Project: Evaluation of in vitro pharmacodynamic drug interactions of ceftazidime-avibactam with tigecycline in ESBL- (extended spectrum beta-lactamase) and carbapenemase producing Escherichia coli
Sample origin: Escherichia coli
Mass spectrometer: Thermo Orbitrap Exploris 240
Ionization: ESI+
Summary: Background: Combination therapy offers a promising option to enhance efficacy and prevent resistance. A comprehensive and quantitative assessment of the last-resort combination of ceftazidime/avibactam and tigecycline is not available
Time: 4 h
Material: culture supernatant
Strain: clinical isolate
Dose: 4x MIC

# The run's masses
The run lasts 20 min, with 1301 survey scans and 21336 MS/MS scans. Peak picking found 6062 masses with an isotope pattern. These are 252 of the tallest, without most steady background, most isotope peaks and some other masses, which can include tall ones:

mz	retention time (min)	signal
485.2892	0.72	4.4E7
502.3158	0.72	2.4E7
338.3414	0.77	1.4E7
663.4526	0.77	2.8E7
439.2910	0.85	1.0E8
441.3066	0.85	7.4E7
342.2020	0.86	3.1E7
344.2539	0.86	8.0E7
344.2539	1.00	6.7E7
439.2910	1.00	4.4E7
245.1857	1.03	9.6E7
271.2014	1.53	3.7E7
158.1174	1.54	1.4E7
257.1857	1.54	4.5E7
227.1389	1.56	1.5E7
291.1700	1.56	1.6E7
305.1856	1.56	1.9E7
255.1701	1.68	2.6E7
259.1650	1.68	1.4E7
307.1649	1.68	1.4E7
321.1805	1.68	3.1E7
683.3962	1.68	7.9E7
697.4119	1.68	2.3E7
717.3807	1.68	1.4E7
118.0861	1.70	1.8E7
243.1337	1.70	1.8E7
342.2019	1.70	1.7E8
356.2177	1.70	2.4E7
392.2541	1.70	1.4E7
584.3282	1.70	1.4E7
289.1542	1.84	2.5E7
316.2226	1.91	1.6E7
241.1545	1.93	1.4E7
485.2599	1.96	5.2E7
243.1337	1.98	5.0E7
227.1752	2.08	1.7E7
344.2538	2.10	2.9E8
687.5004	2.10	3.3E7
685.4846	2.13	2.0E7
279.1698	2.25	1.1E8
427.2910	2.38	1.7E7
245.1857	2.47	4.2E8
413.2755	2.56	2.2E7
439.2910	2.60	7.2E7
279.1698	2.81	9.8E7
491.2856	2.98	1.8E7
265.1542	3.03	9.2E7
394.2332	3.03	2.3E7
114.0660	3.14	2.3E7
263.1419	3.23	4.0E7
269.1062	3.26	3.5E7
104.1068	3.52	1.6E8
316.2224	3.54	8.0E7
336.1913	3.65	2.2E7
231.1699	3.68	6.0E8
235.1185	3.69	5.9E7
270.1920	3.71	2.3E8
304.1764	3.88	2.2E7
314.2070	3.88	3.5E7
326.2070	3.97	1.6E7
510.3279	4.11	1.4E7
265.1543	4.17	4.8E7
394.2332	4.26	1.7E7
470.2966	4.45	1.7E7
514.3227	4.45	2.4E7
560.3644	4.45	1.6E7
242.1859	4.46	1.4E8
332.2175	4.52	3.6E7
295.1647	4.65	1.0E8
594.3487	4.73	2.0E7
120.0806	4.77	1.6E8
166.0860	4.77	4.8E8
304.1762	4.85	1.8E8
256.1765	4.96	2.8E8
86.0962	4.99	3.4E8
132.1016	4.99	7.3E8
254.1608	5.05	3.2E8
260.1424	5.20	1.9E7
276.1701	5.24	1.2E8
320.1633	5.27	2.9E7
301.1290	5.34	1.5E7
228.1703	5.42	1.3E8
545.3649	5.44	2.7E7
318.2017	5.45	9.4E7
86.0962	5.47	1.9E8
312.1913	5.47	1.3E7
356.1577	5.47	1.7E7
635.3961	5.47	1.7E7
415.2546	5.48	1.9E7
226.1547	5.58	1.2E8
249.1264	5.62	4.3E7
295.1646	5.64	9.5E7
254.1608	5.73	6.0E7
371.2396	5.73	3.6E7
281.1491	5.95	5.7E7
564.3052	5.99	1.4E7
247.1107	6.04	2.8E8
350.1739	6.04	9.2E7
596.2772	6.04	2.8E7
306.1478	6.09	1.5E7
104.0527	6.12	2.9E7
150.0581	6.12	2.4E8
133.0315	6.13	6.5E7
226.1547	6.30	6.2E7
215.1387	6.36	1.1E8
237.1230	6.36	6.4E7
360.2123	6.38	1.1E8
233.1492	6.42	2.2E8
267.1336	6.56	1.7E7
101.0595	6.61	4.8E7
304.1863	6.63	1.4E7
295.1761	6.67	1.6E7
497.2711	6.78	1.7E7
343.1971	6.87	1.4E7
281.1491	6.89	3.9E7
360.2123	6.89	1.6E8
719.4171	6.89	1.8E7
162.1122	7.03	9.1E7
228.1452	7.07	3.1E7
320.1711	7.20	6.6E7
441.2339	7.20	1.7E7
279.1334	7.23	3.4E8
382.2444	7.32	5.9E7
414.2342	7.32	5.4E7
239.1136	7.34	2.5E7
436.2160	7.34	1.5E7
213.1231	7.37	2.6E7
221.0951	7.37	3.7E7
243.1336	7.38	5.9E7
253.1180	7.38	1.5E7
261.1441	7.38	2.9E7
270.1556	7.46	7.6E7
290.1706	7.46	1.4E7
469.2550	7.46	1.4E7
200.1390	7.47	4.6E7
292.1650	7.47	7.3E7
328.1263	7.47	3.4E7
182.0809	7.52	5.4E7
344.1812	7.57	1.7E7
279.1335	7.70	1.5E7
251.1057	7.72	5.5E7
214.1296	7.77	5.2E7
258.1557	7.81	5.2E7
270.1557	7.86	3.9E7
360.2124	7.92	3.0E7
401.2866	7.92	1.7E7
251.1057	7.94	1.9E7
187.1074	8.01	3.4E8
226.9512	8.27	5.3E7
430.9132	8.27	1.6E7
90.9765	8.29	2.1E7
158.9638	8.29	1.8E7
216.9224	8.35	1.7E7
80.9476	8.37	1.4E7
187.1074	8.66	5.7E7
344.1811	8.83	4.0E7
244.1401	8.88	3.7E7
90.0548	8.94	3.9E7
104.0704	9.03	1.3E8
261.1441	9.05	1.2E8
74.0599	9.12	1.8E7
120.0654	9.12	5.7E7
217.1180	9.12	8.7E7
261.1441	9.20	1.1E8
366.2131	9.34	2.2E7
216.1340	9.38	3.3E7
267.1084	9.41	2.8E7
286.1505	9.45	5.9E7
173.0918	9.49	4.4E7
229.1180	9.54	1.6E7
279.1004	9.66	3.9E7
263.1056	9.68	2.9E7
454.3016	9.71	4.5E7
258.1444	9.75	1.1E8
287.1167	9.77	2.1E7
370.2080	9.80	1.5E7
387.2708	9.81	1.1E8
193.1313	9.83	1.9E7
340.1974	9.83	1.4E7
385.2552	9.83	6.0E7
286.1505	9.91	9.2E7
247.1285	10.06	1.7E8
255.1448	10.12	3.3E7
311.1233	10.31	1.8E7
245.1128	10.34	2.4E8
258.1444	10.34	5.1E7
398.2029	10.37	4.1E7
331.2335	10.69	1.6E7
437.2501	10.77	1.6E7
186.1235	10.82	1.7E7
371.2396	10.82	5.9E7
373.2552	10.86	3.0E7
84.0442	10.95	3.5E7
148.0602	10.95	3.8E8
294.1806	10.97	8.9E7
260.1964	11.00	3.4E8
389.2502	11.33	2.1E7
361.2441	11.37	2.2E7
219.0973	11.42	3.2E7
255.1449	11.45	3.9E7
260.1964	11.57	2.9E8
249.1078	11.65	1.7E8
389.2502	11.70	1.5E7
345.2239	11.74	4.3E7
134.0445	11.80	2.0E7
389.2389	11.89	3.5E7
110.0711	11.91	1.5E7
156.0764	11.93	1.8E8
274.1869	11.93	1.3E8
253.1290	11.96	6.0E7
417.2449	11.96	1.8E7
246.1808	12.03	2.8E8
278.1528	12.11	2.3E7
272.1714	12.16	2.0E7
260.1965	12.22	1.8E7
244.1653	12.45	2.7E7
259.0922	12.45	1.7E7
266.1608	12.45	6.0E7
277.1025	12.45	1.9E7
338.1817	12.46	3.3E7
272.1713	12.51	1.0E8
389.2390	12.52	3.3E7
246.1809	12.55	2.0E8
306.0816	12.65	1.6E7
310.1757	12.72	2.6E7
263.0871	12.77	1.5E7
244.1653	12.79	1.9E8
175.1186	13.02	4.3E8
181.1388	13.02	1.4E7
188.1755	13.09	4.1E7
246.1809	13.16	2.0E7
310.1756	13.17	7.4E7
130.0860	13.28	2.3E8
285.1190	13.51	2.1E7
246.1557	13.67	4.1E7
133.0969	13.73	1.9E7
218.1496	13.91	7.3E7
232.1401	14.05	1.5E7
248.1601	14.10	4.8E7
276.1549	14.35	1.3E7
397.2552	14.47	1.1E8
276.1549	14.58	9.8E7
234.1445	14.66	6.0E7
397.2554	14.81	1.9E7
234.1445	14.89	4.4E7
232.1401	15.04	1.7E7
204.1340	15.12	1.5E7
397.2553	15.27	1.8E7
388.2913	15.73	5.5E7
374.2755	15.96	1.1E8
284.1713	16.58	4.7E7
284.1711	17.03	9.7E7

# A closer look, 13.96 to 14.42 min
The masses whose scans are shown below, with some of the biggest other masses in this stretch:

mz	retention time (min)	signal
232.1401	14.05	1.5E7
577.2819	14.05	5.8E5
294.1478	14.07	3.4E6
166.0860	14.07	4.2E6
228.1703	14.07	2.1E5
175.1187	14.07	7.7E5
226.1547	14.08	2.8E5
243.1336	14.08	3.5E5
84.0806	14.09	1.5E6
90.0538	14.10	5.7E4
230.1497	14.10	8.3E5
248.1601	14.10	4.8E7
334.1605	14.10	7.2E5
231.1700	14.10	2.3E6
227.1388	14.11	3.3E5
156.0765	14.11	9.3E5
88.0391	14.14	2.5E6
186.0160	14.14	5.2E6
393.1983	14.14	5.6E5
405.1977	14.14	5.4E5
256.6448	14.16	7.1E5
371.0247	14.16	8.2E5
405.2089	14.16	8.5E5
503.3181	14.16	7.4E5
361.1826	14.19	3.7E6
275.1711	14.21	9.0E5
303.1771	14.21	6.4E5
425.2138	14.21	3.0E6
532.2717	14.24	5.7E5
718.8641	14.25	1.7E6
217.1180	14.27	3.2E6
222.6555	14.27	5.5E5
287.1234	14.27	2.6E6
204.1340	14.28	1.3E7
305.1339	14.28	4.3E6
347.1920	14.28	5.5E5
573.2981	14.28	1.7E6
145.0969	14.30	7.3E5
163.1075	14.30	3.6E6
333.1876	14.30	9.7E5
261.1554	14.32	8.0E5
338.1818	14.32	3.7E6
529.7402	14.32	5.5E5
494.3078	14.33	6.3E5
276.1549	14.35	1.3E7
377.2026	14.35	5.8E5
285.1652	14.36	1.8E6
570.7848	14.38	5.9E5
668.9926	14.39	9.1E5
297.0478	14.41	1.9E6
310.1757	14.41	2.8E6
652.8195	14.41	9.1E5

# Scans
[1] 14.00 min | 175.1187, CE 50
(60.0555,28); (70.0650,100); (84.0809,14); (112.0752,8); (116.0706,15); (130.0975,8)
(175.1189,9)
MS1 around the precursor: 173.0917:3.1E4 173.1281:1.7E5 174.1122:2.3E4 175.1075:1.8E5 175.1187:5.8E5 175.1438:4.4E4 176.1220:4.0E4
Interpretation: The ion is C6H15N4O2+. May be an in-source fragment.
Peak assignments: 175.1189: C6H15N4O2+ (precursor) | 130.0975: C5H12N3O+ (CH3NO lost) | 116.0706: C5H10NO2+ (CH5N3 lost) | 84.0809: C5H10N+ (CH5N3O2 lost) | 70.0650: C4H8N+

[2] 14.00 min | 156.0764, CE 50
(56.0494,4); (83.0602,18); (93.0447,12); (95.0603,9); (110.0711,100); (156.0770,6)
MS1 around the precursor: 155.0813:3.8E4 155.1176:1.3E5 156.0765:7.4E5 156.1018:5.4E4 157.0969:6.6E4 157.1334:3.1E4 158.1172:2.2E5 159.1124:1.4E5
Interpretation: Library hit: histidine; C6H9N3O2; [M+H]+; NC(Cc1cnc[nH]1)C(=O)O.
Peak assignments: 156.0770: C6H10N3O2+ (precursor) | 110.0711: C5H8N3+ histidine immonium | 95.0603: C5H7N2+ (CH3NO2 lost) | 93.0447: C5H5N2+ (CH5NO2 lost) | 83.0602: C4H7N2+ (C2H3NO2 lost) | 56.0494: C3H6N+

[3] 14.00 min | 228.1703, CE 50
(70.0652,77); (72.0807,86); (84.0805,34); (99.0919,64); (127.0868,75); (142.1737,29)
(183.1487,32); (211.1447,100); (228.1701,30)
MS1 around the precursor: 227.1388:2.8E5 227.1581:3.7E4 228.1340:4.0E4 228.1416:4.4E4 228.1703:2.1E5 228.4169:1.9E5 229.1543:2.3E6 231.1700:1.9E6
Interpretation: The ion is C11H22N3O2+.
Peak assignments: 228.1701: C11H22N3O2+ (precursor) | 211.1447: C11H19N2O2+ (NH3 lost) | 183.1487: C10H19N2O+ (CH3NO lost) | 127.0868: C6H11N2O+ | 99.0919: C5H11N2+ | 84.0805: C5H10N+ | 72.0807: C4H10N+ | 70.0652: C4H8N+

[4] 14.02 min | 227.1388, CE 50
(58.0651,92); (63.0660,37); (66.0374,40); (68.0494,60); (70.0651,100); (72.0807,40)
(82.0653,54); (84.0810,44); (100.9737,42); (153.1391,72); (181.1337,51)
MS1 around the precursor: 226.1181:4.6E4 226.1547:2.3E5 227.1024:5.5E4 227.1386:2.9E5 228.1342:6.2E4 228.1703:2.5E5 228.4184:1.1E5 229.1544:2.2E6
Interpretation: Ion C11H19N2O3+, likely [M+H]+ of C11H18N2O3; structure open. Class: Carboxylic acids and derivatives.
Structure candidates for C11H18N2O3 [M+H]+, most likely first: cyclo(L-Leu-L-4-Hyp), CC(C)CC1NC(=O)C2CC(O)CN2C1=O (0.12) | CC(C)CC1NC(=O)C2C(O)CCN2C1=O (0.10) | CCC(C)C1NC(=O)C2C(O)CCN2C1=O (0.07) | CCC(C)C1NC(=O)C2CCC(O)N2C1=O (0.04) | Staphyloamide A, CCC(C)C1NC(=O)C2(O)CCCN2C1=O (0.04) | something else (0.63)
Peak assignments: 181.1337: C10H17N2O+ (CH2O2 lost) | 153.1391: C9H17N2+ (C2H2O3 lost) | 84.0810: C5H10N+ | 82.0653: C5H8N+ | 72.0807: C4H10N+ | 70.0651: C4H8N+ | 68.0494: C4H6N+ | 58.0651: C3H8N+

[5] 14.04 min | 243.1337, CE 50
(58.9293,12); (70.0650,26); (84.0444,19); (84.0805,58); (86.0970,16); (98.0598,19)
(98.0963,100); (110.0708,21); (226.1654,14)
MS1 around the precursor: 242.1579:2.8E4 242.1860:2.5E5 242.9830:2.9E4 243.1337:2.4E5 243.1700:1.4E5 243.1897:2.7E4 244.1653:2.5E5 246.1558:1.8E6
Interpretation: The ion is C11H19N2O4+.
Peak assignments: 98.0963: C6H12N+ | 98.0598: C5H8NO+ | 86.0970: C5H12N+ | 84.0805: C5H10N+ | 84.0444: C4H6NO+ | 70.0650: C4H8N+

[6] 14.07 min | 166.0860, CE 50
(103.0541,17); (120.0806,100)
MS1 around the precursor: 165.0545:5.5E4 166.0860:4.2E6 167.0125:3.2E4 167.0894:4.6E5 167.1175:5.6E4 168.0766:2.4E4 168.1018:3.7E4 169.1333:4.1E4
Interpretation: Phenylalanine, C9H11NO2, [M+H]+, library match (level 2). SMILES NC(Cc1ccccc1)C(=O)O.
Peak assignments: 120.0806: C8H10N+ (CH2O2 lost) | 103.0541: C8H7+ (CH5NO2 lost)

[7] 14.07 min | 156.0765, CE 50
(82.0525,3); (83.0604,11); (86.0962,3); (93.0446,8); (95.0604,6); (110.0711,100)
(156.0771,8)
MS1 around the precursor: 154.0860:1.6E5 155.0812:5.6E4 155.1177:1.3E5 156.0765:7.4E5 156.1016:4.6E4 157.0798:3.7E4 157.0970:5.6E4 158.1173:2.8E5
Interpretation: [M+H]+ of histidine (C6H9N3O2); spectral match. NC(Cc1cnc[nH]1)C(=O)O.
Peak assignments: 156.0771: C6H10N3O2+ (precursor) | 110.0711: C5H8N3+ histidine immonium | 95.0604: C5H7N2+ (CH3NO2 lost) | 93.0446: C5H5N2+ (CH5NO2 lost) | 83.0604: C4H7N2+ (C2H3NO2 lost)

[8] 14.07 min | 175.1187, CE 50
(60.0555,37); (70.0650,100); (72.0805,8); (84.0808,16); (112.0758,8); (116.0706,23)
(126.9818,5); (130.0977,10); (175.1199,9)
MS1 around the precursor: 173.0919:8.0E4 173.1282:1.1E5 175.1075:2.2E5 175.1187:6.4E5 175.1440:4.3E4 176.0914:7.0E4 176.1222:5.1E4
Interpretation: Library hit: Arginine; C6H14N4O2; [M+H]+; N=C(N)NCCCC(N)C(=O)O. A positional isomer or stereoisomer could give the same spectrum.
Peak assignments: 175.1199: C6H15N4O2+ (precursor) | 130.0977: C5H12N3O+ (CH3NO lost) | 116.0706: C5H10NO2+ (CH5N3 lost) | 72.0805: C4H10N+ | 70.0650: C4H8N+

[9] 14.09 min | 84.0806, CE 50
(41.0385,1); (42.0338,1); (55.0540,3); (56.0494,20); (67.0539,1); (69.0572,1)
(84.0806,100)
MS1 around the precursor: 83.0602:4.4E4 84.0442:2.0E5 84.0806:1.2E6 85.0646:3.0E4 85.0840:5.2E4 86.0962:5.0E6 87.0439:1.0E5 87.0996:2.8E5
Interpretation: The ion is C5H10N+. May be an in-source fragment.
Peak assignments: 84.0806: C5H10N+ (precursor) | 67.0539: C5H7+ (NH3 lost) | 56.0494: C3H6N+ (C2H4 lost) | 55.0540: C4H7+ (CH3N lost) | 42.0338: C2H4N+ (C3H6 lost) | 41.0385: C3H5+ (C2H5N lost)

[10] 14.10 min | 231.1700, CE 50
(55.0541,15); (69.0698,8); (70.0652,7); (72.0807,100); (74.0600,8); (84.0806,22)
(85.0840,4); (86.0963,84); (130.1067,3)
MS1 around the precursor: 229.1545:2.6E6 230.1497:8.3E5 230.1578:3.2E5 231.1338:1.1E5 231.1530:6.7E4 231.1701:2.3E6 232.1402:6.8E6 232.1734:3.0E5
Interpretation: [M+H]+ of C11H22N2O3. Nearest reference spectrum ValylIsoleucine, CCC(C)C(NC(=O)C(N)C(C)C)C(=O)O; the fit is partial, so an isomer is as likely.
Peak assignments: 86.0963: C5H12N+ | 84.0806: C5H10N+ | 74.0600: C3H8NO+ | 72.0807: C4H10N+ | 70.0652: C4H8N+ | 55.0541: C4H7+

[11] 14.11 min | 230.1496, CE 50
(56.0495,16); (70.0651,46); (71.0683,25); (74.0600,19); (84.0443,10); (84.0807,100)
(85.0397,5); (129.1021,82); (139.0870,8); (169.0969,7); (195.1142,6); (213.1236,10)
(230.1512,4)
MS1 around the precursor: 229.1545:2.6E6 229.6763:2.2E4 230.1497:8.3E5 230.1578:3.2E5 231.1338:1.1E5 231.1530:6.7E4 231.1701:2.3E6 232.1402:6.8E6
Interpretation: The ion is C10H20N3O3+. Class: Carboxylic acids and derivatives.
Structure candidates for C10H21N3O4 [M+H-H2O]+, most likely first: Thr-Lys, CC(O)C(N)C(=O)NC(CCCCN)C(=O)O (0.23) | Lysyl threonine, CC(O)C(NC(=O)C(N)CCCCN)C(=O)O (0.03) | something else (0.74)
Peak assignments: 230.1512: C10H20N3O3+ (precursor) | 213.1236: C10H17N2O3+ (NH3 lost) | 169.0969: C8H13N2O2+ (C2H7NO lost) | 139.0870: C7H11N2O+ (C3H9NO2 lost) | 129.1021: C6H13N2O+ | 85.0397: C3H5N2O+ | 84.0807: C5H10N+ | 84.0443: C4H6NO+ | 74.0600: C3H8NO+ | 70.0651: C4H8N+ | 56.0495: C3H6N+

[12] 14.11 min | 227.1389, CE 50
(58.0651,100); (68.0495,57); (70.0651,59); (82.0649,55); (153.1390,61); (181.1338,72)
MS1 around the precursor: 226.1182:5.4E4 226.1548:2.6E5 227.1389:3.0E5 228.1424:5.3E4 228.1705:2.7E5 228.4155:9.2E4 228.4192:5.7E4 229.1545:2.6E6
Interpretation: Ion C11H19N2O3+, likely [M+H]+ of C11H18N2O3; structure open. Class: Carboxylic acids and derivatives.
Peak assignments: 181.1338: C10H17N2O+ (CH2O2 lost) | 153.1390: C9H17N2+ (C2H2O3 lost) | 82.0649: C5H8N+ | 70.0651: C4H8N+ | 68.0495: C4H6N+ | 58.0651: C3H8N+

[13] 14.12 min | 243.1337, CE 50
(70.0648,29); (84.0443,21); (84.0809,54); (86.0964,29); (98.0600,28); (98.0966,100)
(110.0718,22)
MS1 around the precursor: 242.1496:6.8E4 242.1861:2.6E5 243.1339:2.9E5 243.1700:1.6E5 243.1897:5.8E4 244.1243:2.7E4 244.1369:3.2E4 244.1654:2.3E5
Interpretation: The ion is C11H19N2O4+.
Peak assignments: 98.0966: C6H12N+ | 98.0600: C5H8NO+ | 86.0964: C5H12N+ | 84.0809: C5H10N+ | 84.0443: C4H6NO+ | 70.0648: C4H8N+

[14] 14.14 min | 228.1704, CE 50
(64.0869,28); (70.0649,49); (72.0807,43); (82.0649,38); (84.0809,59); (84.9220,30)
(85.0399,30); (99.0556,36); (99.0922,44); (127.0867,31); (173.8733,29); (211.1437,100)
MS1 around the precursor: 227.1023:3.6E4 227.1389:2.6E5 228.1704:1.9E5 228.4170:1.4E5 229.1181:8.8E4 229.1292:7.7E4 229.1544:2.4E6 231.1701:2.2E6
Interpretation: The ion is C11H22N3O2+.
Peak assignments: 211.1437: C11H19N2O2+ (NH3 lost) | 127.0867: C6H11N2O+ | 99.0922: C5H11N2+ | 99.0556: C4H7N2O+ | 85.0399: C3H5N2O+ | 84.0809: C5H10N+ | 82.0649: C5H8N+ | 72.0807: C4H10N+ | 70.0649: C4H8N+

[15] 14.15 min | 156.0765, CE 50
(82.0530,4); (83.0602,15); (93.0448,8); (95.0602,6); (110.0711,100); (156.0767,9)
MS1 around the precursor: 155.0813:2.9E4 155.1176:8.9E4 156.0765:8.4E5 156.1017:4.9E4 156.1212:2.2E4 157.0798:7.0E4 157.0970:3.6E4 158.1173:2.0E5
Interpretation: Neutral formula C6H9N3O2 ([M+H]+); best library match histidine, SMILES NC(Cc1cnc[nH]1)C(=O)O.
Peak assignments: 156.0767: C6H10N3O2+ (precursor) | 110.0711: C5H8N3+ histidine immonium | 95.0602: C5H7N2+ (CH3NO2 lost) | 93.0448: C5H5N2+ (CH5NO2 lost) | 83.0602: C4H7N2+ (C2H3NO2 lost)

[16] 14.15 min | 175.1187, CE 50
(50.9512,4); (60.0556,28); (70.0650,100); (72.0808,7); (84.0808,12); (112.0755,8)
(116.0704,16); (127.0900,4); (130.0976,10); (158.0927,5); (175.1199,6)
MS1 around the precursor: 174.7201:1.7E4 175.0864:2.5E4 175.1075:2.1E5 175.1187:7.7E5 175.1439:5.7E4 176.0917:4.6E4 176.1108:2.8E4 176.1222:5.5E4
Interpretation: C6H14N4O2, seen as [M+H]+. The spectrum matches Arginine, N=C(N)NCCCC(N)C(=O)O (MSI level 2).
Peak assignments: 175.1199: C6H15N4O2+ (precursor) | 158.0927: C6H12N3O2+ (NH3 lost) | 130.0976: C5H12N3O+ (CH3NO lost) | 116.0704: C5H10NO2+ (CH5N3 lost) | 72.0808: C4H10N+ | 70.0650: C4H8N+

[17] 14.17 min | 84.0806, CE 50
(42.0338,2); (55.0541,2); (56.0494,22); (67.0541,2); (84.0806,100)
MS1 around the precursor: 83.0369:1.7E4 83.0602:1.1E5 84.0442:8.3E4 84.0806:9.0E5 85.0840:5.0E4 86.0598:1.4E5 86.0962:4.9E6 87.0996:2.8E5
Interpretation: The ion is C5H10N+. May be an in-source fragment.
Peak assignments: 84.0806: C5H10N+ (precursor) | 67.0541: C5H7+ (NH3 lost) | 56.0494: C3H6N+ (C2H4 lost) | 55.0541: C4H7+ (CH3N lost) | 42.0338: C2H4N+ (C3H6 lost)

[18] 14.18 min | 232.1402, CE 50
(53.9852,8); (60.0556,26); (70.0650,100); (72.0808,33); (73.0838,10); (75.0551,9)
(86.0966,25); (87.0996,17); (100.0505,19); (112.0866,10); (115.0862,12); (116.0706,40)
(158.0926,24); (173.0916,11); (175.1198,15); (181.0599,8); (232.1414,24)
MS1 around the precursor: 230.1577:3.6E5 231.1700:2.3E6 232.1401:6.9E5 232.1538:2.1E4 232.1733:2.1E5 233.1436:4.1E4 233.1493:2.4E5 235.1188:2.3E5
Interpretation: Ion C8H18N5O3+, likely [M+H]+ of C8H17N5O3; structure open.
Structure candidates for C8H17N5O3 [M+H]+, most likely first: Gly-Arg, N=C(N)NCCCC(NC(=O)CN)C(=O)O (0.33) | Arginylglycine, N=C(N)NCCCC(N)C(=O)NCC(=O)O (0.05) | something else (0.62)
Peak assignments: 232.1414: C8H18N5O3+ (precursor) | 173.0916: C7H13N2O3+ (CH5N3 lost) | 158.0926: C6H12N3O2+ (C2H6N2O lost) | 116.0706: C5H10NO2+ | 115.0862: C5H11N2O+ | 112.0866: C5H10N3+ | 100.0505: C3H6N3O+ | 86.0966: C5H12N+ | 75.0551: C2H7N2O+ | 72.0808: C4H10N+ | 70.0650: C4H8N+

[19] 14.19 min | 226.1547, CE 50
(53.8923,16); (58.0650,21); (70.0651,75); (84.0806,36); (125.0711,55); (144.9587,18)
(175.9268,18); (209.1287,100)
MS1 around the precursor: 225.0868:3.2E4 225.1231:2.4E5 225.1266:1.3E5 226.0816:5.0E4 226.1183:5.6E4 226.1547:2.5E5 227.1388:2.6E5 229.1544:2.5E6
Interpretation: Ion C11H20N3O2+, likely [M+H]+ of C11H19N3O2; structure open.
Peak assignments: 209.1287: C11H17N2O2+ (NH3 lost) | 125.0711: C6H9N2O+ | 84.0806: C5H10N+ | 70.0651: C4H8N+ | 58.0650: C3H8N+

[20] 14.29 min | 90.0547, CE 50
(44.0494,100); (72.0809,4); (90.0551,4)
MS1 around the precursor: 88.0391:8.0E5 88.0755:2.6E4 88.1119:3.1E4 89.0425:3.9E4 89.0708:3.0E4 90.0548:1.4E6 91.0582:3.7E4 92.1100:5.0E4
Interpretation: Ion C3H8NO2+, likely [M+H]+ of C3H7NO2; structure open.
Peak assignments: 90.0551: C3H8NO2+ (precursor) | 44.0494: C2H6N+ (CH2O2 lost)

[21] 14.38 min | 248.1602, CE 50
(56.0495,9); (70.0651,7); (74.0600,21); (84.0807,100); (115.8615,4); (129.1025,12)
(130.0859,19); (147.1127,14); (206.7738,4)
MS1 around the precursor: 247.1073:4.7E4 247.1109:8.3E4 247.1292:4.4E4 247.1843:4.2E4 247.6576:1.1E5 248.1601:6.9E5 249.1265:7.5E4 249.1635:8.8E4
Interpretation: [M+H]+ of C10H21N3O4; probably Thr-Lys, CC(O)C(N)C(=O)NC(CCCCN)C(=O)O or a near isomer.
Peak assignments: 147.1127: C6H15N2O2+ | 130.0859: C6H12NO2+ | 129.1025: C6H13N2O+ | 84.0807: C5H10N+ | 74.0600: C3H8NO+ | 70.0651: C4H8N+ | 56.0495: C3H6N+

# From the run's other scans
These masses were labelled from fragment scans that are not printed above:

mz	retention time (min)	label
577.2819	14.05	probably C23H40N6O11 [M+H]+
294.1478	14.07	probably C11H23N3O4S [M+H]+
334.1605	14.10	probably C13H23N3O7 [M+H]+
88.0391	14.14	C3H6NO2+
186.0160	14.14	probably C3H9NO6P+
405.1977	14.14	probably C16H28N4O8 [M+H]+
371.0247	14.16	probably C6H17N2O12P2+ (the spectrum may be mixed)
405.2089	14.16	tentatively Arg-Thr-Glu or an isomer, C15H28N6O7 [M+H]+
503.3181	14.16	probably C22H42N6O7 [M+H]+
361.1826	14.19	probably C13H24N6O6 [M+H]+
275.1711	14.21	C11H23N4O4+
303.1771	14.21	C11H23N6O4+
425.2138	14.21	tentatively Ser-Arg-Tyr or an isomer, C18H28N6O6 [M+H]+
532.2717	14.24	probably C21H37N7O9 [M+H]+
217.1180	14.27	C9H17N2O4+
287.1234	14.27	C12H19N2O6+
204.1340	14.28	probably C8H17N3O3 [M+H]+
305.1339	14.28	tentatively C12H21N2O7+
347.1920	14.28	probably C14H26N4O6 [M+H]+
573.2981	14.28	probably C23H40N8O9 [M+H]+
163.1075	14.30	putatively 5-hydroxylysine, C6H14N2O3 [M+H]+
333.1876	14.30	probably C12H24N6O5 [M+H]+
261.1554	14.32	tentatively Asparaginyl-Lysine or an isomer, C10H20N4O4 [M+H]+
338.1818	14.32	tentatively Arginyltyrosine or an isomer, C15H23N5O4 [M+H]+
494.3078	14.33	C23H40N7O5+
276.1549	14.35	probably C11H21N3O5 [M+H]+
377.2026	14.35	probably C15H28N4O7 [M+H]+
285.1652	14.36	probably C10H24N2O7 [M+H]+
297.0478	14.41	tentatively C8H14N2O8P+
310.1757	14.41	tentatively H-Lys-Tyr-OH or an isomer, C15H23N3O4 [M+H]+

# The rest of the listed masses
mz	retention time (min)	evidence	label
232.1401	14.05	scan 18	probably C8H17N5O3 [M+H]+
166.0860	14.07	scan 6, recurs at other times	putatively Phenylalanine, C9H11NO2 [M+H]+ (perhaps background, or a peak's tail)
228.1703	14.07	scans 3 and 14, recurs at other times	C11H22N3O2+ (perhaps background, or a peak's tail)
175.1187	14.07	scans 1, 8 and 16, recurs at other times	putatively Arginine, C6H14N4O2 [M+H]+ (perhaps background, or a peak's tail)
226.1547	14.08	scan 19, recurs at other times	probably C11H19N3O2 [M+H]+ (perhaps background, or a peak's tail)
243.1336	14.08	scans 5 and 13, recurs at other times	C11H19N2O4+ (perhaps background, or a peak's tail)
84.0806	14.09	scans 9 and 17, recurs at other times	C5H10N+ (perhaps background, or a peak's tail)
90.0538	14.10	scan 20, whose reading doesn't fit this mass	unknown
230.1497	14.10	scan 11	C10H20N3O3+
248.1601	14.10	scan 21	likely Thr-Lys or an isomer, C10H21N3O4 [M+H]+
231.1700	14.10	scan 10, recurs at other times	tentatively ValylIsoleucine or an isomer, C11H22N2O3 [M+H]+ (perhaps background, or a peak's tail)
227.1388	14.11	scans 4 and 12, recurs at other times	probably C11H18N2O3 [M+H]+ (perhaps background, or a peak's tail)
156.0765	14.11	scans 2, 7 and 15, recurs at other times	putatively histidine, C6H9N3O2 [M+H]+ (perhaps background, or a peak's tail)
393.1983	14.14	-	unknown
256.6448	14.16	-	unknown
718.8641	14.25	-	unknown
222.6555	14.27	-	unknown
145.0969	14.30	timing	probably [M+H-H2O]+ of the molecule that gives 163.1075 (putatively 5-hydroxylysine)
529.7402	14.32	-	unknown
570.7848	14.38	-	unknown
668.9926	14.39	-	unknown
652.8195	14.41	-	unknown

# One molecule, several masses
- At 14.30 min, 2 masses probably come from one molecule, putatively 5-hydroxylysine (C6H14N2O3): 163.1075 [M+H]+ and 145.0969 [M+H-H2O]+.